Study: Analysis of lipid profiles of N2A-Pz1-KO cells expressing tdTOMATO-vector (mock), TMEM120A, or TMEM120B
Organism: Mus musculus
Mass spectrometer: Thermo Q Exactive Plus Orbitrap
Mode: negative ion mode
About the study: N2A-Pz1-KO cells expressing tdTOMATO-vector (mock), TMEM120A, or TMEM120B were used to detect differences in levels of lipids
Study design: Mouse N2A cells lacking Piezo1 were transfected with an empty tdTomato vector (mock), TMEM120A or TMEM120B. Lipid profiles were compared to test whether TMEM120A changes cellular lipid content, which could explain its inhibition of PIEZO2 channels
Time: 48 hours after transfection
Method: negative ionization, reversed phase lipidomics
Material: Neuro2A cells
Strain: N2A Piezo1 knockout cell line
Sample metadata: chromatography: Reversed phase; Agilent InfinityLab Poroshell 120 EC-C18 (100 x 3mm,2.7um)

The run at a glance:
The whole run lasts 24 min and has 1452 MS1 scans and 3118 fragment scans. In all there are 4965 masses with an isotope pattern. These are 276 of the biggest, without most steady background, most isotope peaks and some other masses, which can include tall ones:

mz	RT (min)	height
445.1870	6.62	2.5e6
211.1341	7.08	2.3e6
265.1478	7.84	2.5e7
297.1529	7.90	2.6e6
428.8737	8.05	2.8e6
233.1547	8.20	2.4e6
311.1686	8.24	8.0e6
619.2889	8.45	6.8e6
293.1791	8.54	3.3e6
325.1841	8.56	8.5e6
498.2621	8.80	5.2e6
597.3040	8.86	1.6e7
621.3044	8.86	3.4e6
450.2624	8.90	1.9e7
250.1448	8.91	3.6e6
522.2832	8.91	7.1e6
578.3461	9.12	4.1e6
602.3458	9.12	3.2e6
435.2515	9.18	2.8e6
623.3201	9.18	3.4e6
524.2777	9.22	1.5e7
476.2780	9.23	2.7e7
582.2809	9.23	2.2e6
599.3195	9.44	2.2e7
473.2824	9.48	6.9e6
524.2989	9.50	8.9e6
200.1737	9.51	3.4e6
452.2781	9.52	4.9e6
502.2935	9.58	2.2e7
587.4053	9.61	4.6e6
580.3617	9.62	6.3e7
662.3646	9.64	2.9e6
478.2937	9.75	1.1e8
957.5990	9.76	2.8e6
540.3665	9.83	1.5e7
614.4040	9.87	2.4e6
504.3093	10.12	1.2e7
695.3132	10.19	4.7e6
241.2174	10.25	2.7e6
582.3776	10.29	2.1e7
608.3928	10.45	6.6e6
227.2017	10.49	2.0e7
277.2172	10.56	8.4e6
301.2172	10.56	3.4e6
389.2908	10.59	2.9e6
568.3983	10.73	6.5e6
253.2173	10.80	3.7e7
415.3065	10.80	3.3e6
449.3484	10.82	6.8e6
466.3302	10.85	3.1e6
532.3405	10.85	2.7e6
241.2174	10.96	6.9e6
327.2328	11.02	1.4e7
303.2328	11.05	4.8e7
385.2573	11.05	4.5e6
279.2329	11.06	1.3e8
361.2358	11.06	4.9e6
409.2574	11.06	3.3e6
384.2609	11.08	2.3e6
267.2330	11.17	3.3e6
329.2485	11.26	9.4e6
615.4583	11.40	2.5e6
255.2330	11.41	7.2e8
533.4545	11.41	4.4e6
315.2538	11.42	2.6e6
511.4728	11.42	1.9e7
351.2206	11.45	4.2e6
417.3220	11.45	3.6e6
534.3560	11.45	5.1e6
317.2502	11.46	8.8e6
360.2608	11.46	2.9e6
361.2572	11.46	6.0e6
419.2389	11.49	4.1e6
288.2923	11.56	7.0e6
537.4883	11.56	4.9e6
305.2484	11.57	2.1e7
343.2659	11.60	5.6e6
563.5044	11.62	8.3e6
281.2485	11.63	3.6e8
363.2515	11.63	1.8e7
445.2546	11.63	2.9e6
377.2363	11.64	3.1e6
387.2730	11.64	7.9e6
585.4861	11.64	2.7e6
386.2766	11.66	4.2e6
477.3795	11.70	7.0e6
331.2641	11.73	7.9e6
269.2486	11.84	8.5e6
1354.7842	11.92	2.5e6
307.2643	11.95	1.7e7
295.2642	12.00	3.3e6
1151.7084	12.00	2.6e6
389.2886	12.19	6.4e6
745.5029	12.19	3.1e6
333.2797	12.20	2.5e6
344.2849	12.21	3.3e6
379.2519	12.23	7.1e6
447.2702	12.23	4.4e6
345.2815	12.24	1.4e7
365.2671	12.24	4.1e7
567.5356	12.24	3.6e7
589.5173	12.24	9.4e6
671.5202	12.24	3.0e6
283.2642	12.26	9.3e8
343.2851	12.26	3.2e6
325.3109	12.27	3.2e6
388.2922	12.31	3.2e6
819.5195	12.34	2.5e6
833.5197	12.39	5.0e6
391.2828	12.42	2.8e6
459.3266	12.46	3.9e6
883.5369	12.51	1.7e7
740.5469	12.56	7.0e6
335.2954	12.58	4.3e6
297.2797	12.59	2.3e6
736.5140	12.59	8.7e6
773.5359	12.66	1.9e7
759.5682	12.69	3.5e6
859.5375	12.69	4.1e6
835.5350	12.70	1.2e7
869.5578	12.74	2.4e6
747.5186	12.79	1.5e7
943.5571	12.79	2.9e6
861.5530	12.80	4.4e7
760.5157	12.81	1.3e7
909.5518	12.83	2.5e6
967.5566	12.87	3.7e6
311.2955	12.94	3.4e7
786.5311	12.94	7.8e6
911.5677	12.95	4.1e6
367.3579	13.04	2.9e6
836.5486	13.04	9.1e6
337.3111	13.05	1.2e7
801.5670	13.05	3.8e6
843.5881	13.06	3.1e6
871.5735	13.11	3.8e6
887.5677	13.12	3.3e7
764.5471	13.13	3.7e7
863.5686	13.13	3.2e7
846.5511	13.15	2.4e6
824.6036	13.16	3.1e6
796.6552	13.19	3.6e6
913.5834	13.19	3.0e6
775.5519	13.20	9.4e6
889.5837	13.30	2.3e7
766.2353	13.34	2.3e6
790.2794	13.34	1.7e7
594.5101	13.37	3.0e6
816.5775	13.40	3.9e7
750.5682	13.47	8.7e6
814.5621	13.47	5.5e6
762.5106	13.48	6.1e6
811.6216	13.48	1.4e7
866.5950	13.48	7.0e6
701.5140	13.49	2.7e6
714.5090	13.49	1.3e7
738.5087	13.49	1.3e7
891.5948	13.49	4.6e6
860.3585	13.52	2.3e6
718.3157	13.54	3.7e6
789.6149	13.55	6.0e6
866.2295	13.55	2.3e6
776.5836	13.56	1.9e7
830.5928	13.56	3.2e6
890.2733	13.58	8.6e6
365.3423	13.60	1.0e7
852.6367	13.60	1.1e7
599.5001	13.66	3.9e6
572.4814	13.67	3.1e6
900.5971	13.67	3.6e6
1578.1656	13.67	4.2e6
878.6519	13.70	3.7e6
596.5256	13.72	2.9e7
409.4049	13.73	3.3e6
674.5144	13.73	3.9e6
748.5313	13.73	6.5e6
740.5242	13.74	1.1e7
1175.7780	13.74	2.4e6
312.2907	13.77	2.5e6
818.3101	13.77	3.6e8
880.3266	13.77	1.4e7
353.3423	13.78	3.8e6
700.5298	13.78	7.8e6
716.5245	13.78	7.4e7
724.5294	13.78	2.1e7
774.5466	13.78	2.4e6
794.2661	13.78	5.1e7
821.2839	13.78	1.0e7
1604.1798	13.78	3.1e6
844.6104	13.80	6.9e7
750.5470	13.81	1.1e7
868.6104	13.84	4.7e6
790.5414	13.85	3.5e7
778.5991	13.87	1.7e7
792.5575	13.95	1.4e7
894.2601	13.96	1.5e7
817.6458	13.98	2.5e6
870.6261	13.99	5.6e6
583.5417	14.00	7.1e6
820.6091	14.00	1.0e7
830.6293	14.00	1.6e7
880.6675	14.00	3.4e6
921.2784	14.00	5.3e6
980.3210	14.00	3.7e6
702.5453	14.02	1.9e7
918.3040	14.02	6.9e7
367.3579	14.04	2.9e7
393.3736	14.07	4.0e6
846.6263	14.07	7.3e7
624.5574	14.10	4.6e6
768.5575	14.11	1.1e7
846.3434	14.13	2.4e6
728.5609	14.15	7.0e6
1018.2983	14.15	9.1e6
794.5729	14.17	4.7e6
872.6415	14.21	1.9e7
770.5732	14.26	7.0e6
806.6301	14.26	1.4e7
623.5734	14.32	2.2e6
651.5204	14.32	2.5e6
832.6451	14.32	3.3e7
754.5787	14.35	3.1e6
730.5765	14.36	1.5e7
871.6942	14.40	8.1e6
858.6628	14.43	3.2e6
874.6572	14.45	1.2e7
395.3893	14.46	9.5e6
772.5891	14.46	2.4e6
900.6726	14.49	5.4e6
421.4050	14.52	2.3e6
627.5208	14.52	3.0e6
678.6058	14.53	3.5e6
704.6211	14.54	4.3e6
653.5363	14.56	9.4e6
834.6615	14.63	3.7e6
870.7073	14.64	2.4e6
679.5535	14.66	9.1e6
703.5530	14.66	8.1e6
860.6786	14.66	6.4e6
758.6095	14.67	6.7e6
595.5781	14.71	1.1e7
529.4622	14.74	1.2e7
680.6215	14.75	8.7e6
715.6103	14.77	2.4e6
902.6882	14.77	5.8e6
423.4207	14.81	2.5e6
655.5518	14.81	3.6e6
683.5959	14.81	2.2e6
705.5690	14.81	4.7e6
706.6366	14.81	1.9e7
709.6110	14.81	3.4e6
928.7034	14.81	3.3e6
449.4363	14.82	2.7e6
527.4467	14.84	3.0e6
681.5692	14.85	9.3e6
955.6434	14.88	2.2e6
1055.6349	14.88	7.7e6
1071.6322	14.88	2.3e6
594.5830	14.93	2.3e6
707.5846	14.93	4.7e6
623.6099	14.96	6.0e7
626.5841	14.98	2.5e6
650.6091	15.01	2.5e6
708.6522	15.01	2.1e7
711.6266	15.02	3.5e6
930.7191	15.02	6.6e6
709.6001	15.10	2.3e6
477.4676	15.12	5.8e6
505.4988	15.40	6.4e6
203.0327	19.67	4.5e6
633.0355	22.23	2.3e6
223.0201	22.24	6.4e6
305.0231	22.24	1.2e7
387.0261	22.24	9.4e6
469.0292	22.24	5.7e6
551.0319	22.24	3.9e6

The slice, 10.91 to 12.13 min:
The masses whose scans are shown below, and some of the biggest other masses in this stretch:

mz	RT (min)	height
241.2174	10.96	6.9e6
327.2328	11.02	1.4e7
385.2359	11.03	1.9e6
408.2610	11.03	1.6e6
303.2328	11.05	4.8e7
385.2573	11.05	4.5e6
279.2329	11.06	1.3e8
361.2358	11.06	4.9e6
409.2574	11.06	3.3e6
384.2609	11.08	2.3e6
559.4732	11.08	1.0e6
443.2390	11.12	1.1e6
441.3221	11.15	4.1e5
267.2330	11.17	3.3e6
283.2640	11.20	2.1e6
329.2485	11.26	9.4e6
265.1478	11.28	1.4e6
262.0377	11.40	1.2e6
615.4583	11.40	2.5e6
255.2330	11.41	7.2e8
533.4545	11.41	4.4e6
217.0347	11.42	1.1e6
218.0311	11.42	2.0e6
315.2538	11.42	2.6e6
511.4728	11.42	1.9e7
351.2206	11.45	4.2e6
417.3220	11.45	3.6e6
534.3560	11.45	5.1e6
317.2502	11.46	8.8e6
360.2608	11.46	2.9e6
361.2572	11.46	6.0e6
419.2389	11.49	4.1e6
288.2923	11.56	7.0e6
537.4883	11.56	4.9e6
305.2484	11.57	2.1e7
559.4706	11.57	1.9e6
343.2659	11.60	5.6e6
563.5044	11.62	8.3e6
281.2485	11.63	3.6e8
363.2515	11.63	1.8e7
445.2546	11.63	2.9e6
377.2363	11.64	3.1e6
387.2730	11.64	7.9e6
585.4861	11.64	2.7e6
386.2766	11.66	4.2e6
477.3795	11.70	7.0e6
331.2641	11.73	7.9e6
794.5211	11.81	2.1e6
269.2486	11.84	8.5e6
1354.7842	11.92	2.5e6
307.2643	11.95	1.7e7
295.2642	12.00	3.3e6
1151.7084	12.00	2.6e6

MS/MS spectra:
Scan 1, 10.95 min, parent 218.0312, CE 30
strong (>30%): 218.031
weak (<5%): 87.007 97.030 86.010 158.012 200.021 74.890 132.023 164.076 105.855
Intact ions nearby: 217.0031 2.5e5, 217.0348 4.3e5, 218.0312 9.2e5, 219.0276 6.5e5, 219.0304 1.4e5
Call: Mass differences fit H2O to 200.021.

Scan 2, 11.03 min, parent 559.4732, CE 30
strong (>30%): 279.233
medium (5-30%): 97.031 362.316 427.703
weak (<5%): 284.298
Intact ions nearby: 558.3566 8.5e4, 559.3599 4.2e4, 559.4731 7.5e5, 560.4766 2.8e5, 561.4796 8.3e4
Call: Composition C36H63O4-; not identified further.

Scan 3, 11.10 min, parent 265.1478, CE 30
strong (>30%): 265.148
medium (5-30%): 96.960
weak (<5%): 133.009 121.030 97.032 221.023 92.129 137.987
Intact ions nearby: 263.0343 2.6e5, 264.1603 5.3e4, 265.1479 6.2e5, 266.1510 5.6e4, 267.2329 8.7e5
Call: [M-H]- of C12H26O4S; probably Dodecyl sulfate, CCCCCCCCCCCCOS(=O)(=O)O or a near isomer. Class: Organic sulfuric acids and derivatives.

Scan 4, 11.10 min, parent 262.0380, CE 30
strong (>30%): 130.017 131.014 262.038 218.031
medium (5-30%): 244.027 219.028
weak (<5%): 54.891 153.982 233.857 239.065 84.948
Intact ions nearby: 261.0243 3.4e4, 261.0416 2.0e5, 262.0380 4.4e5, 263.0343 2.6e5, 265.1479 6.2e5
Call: Reads as metal adduct ion.

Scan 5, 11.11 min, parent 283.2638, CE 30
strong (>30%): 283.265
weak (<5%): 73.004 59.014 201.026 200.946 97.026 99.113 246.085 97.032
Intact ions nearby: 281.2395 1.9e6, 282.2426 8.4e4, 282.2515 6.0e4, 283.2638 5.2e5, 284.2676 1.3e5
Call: Composition C18H35O2-; not identified further. This scan alone may not settle the call.

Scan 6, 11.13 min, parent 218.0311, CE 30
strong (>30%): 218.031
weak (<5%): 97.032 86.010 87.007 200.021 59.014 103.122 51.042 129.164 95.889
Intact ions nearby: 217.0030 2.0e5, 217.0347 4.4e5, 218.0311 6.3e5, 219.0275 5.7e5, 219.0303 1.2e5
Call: Mass differences fit H2O to 200.021. Small ions: 59.014 C2H3O2-.

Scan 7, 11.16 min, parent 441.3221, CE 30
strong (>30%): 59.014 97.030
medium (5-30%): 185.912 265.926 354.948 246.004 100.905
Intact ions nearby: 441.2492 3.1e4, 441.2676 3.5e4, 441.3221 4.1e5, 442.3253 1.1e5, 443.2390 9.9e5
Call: Small ions: 59.014 C2H3O2-. Tentative formulas, best first: C25H45O6-, score 0.54. If right, neutral C25H46O6, [M-H]-.

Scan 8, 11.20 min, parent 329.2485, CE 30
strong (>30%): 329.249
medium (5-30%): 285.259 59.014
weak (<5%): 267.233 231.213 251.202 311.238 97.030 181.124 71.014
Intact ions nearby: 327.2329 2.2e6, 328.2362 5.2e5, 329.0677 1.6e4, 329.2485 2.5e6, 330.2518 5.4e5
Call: Composition C22H33O2-; not identified further. Class: Fatty Acyls.

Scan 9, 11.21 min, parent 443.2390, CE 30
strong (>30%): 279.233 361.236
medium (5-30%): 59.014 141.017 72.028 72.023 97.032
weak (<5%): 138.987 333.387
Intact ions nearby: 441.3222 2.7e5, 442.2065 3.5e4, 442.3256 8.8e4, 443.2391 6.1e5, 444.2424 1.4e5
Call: Likely the lipid FA 22:5 (C22H34O2, [M+CF3COO]-). Another ion of the same compound would help confirm this.

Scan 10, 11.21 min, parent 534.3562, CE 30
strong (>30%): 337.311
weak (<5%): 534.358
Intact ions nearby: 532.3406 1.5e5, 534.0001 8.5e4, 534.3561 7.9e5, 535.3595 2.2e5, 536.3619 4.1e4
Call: Lipid: LPE 22:1 (C27H54NO7P, [M-H]-).

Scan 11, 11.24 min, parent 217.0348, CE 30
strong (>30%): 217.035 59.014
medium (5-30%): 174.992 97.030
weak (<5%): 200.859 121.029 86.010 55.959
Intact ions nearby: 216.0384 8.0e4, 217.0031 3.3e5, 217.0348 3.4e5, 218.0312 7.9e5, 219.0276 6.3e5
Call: Small ions: 97.030 C5H5O2-, 59.014 C2H3O2-. The spectrum may be mixed.

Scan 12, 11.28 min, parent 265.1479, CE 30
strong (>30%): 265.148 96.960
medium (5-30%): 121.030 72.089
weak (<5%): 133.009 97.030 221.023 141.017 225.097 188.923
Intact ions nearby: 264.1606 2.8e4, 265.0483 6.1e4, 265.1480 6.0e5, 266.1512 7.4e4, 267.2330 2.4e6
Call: Assigned product ions: 97.030 C5H5O2-, 96.960 HO4S-. [M-H]- of C12H26O4S; probably Dodecyl sulfate, CCCCCCCCCCCCOS(=O)(=O)O or a near isomer. Class: Organic sulfuric acids and derivatives.

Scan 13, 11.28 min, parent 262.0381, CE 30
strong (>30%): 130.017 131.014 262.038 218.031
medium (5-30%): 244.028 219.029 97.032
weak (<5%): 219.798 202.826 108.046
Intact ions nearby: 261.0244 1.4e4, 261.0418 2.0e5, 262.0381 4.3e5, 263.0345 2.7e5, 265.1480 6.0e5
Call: Reads as metal adduct ion.

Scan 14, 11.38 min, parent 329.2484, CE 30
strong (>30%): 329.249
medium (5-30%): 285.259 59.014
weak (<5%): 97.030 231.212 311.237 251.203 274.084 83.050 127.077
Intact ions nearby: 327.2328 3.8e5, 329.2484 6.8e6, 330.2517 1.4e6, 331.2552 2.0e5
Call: Likely formula C22H34O2 ([M-H]-, ion C22H33O2-). Class: Fatty Acyls.

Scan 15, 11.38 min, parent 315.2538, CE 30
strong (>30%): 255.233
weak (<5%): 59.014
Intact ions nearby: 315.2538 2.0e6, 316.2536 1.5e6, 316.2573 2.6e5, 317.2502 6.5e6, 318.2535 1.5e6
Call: Assigned ions: 255.233 C16H31O2-, 59.014 C2H3O2-. Composition C18H35O4-; not identified further.

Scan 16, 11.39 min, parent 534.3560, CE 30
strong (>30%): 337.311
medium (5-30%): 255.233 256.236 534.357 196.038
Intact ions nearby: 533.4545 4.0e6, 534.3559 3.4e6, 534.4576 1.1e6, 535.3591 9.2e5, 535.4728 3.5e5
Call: LPE 22:1, C27H54NO7P, [M-H]-; lysophosphatidylethanolamine by its class-specific fragments.

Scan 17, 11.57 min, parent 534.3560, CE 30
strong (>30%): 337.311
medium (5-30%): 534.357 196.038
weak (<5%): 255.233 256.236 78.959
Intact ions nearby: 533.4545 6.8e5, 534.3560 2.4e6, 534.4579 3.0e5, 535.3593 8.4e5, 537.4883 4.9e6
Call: lysophosphatidylethanolamine; LPE 22:1; C27H54NO7P; [M-H]-. The chain is known only by its carbons and double bonds.

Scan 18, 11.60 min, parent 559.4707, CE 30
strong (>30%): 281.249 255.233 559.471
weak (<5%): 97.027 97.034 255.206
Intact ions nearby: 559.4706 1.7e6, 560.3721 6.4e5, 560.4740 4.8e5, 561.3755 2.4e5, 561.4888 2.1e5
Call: [M+Na-2H]- of C34H66O4; a weak lead is 13-PAHSA, CCCCCCCCCCCCCCCC(=O)OC(CCCCC)CCCCCCCCCCCC(=O)O or something close to it. Another ion of the same compound would help confirm this.

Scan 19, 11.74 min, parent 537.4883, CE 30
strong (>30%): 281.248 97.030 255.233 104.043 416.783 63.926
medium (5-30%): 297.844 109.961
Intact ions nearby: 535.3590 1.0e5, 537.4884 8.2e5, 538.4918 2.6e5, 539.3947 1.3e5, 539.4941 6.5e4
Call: Appears at about the same time as scan 18, and the two masses fit one molecule, C34H66O4, as [M+Na-2H]- there and [M-H]- here. That would make the ion C34H65O4-.

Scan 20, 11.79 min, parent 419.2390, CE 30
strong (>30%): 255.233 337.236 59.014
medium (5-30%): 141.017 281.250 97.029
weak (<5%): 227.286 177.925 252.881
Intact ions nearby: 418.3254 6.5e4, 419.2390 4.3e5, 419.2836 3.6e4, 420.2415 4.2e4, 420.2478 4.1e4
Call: A weak lead: FA 20:3, C20H34O2, [M+CF3COO]-. Another ion of the same compound would help confirm this.

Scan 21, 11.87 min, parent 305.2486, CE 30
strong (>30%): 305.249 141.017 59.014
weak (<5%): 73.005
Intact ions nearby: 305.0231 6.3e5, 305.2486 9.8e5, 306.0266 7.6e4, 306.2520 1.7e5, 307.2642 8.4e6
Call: Composition C20H33O2-; not identified further. This scan alone may not settle the call.

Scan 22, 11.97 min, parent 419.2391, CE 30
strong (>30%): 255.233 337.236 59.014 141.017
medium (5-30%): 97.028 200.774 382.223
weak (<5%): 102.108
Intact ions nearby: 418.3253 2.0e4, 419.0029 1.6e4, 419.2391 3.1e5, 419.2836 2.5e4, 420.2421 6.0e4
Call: A weak lead: FA 20:3, C20H34O2, [M+CF3COO]-. Another ion of the same compound would help confirm this.

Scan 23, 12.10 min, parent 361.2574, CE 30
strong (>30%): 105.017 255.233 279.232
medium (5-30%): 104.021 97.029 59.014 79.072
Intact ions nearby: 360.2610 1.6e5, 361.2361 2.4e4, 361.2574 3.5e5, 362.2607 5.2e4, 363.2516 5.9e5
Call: Small ions: 59.014 C2H3O2-.

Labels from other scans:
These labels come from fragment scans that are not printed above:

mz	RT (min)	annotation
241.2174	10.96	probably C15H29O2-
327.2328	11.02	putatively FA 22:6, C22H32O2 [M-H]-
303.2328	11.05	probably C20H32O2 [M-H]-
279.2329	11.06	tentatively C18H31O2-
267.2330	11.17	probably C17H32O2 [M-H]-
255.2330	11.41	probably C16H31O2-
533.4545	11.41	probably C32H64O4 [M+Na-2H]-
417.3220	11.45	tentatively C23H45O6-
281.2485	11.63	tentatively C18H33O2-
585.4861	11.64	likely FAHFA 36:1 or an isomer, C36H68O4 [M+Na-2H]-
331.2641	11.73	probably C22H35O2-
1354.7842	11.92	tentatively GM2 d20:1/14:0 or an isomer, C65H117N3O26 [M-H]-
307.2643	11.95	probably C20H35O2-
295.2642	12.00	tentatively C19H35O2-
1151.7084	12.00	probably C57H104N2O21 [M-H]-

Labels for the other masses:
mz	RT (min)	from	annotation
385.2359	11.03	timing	probably [M-H+CH3COONa]- of the molecule that gives 303.2328 (C20H32O2)
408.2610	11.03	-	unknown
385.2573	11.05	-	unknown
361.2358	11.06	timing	probably [M-H+CH3COONa]- of the molecule that gives 279.2329 (tentatively C18H32O2)
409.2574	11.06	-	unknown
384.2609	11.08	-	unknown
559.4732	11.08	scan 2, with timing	probably [2M-H]- of the molecule that gives 279.2329 (tentatively C18H32O2)
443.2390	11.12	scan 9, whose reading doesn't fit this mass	unknown
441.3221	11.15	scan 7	unknown
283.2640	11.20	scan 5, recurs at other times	probably C18H35O2- (perhaps background, or a peak's tail)
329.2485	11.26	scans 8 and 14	probably C22H34O2 [M-H]-
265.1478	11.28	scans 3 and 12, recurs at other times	likely Dodecyl sulfate or an isomer, C12H26O4S [M-H]-, usually a lab contaminant (perhaps background, or a peak's tail)
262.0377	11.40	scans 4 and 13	probably a metal adduct ion
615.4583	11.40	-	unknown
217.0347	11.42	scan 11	unknown
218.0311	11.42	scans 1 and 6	unknown
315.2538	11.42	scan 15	C18H35O4-
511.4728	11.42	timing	probably [M-H]- of the molecule that gives 533.4545 (C32H64O4)
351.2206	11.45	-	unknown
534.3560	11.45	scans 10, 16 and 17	LPE 22:1, C27H54NO7P [M-H]-
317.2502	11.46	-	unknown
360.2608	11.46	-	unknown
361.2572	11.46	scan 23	unknown
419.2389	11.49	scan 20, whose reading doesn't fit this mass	unknown
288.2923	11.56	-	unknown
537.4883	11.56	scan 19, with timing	probably [M-H]- of the molecule that gives 559.4706 (tentatively 13-PAHSA or an isomer)
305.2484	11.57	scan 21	probably C20H33O2-
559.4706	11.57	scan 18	tentatively 13-PAHSA or an isomer, C34H66O4 [M+Na-2H]-
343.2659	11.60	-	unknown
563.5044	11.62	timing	probably [M-H]- of the molecule that gives 585.4861 (likely FAHFA 36:1 or an isomer)
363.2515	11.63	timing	probably [M-H+CH3COONa]- of the molecule that gives 281.2485 (tentatively C18H34O2)
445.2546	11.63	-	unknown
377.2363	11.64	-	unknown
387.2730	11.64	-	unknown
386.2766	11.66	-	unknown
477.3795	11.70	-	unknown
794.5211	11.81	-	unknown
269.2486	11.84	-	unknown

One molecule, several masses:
- At 11.05 min, 2 masses probably come from one molecule, C20H32O2: 303.2328 [M-H]- and 385.2359 [M-H+CH3COONa]-.
- At 11.06 min, 3 masses probably come from one molecule, C18H32O2: 279.2329 [M-H]-, 361.2358 [M-H+CH3COONa]- and 559.4732 [2M-H]-.
- At 11.41 min, 2 masses probably come from one molecule, C32H64O4: 533.4545 [M+Na-2H]- and 511.4728 [M-H]-.
- At 11.57 min, 2 masses probably come from one molecule, tentatively 13-PAHSA or an isomer (C34H66O4): 559.4706 [M+Na-2H]- and 537.4883 [M-H]-.
- At 11.63 min, 2 masses probably come from one molecule, C18H34O2: 281.2485 [M-H]- and 363.2515 [M-H+CH3COONa]-.
- At 11.64 min, 2 masses probably come from one molecule, likely FAHFA 36:1 or an isomer (C36H68O4): 585.4861 [M+Na-2H]- and 563.5044 [M-H]-.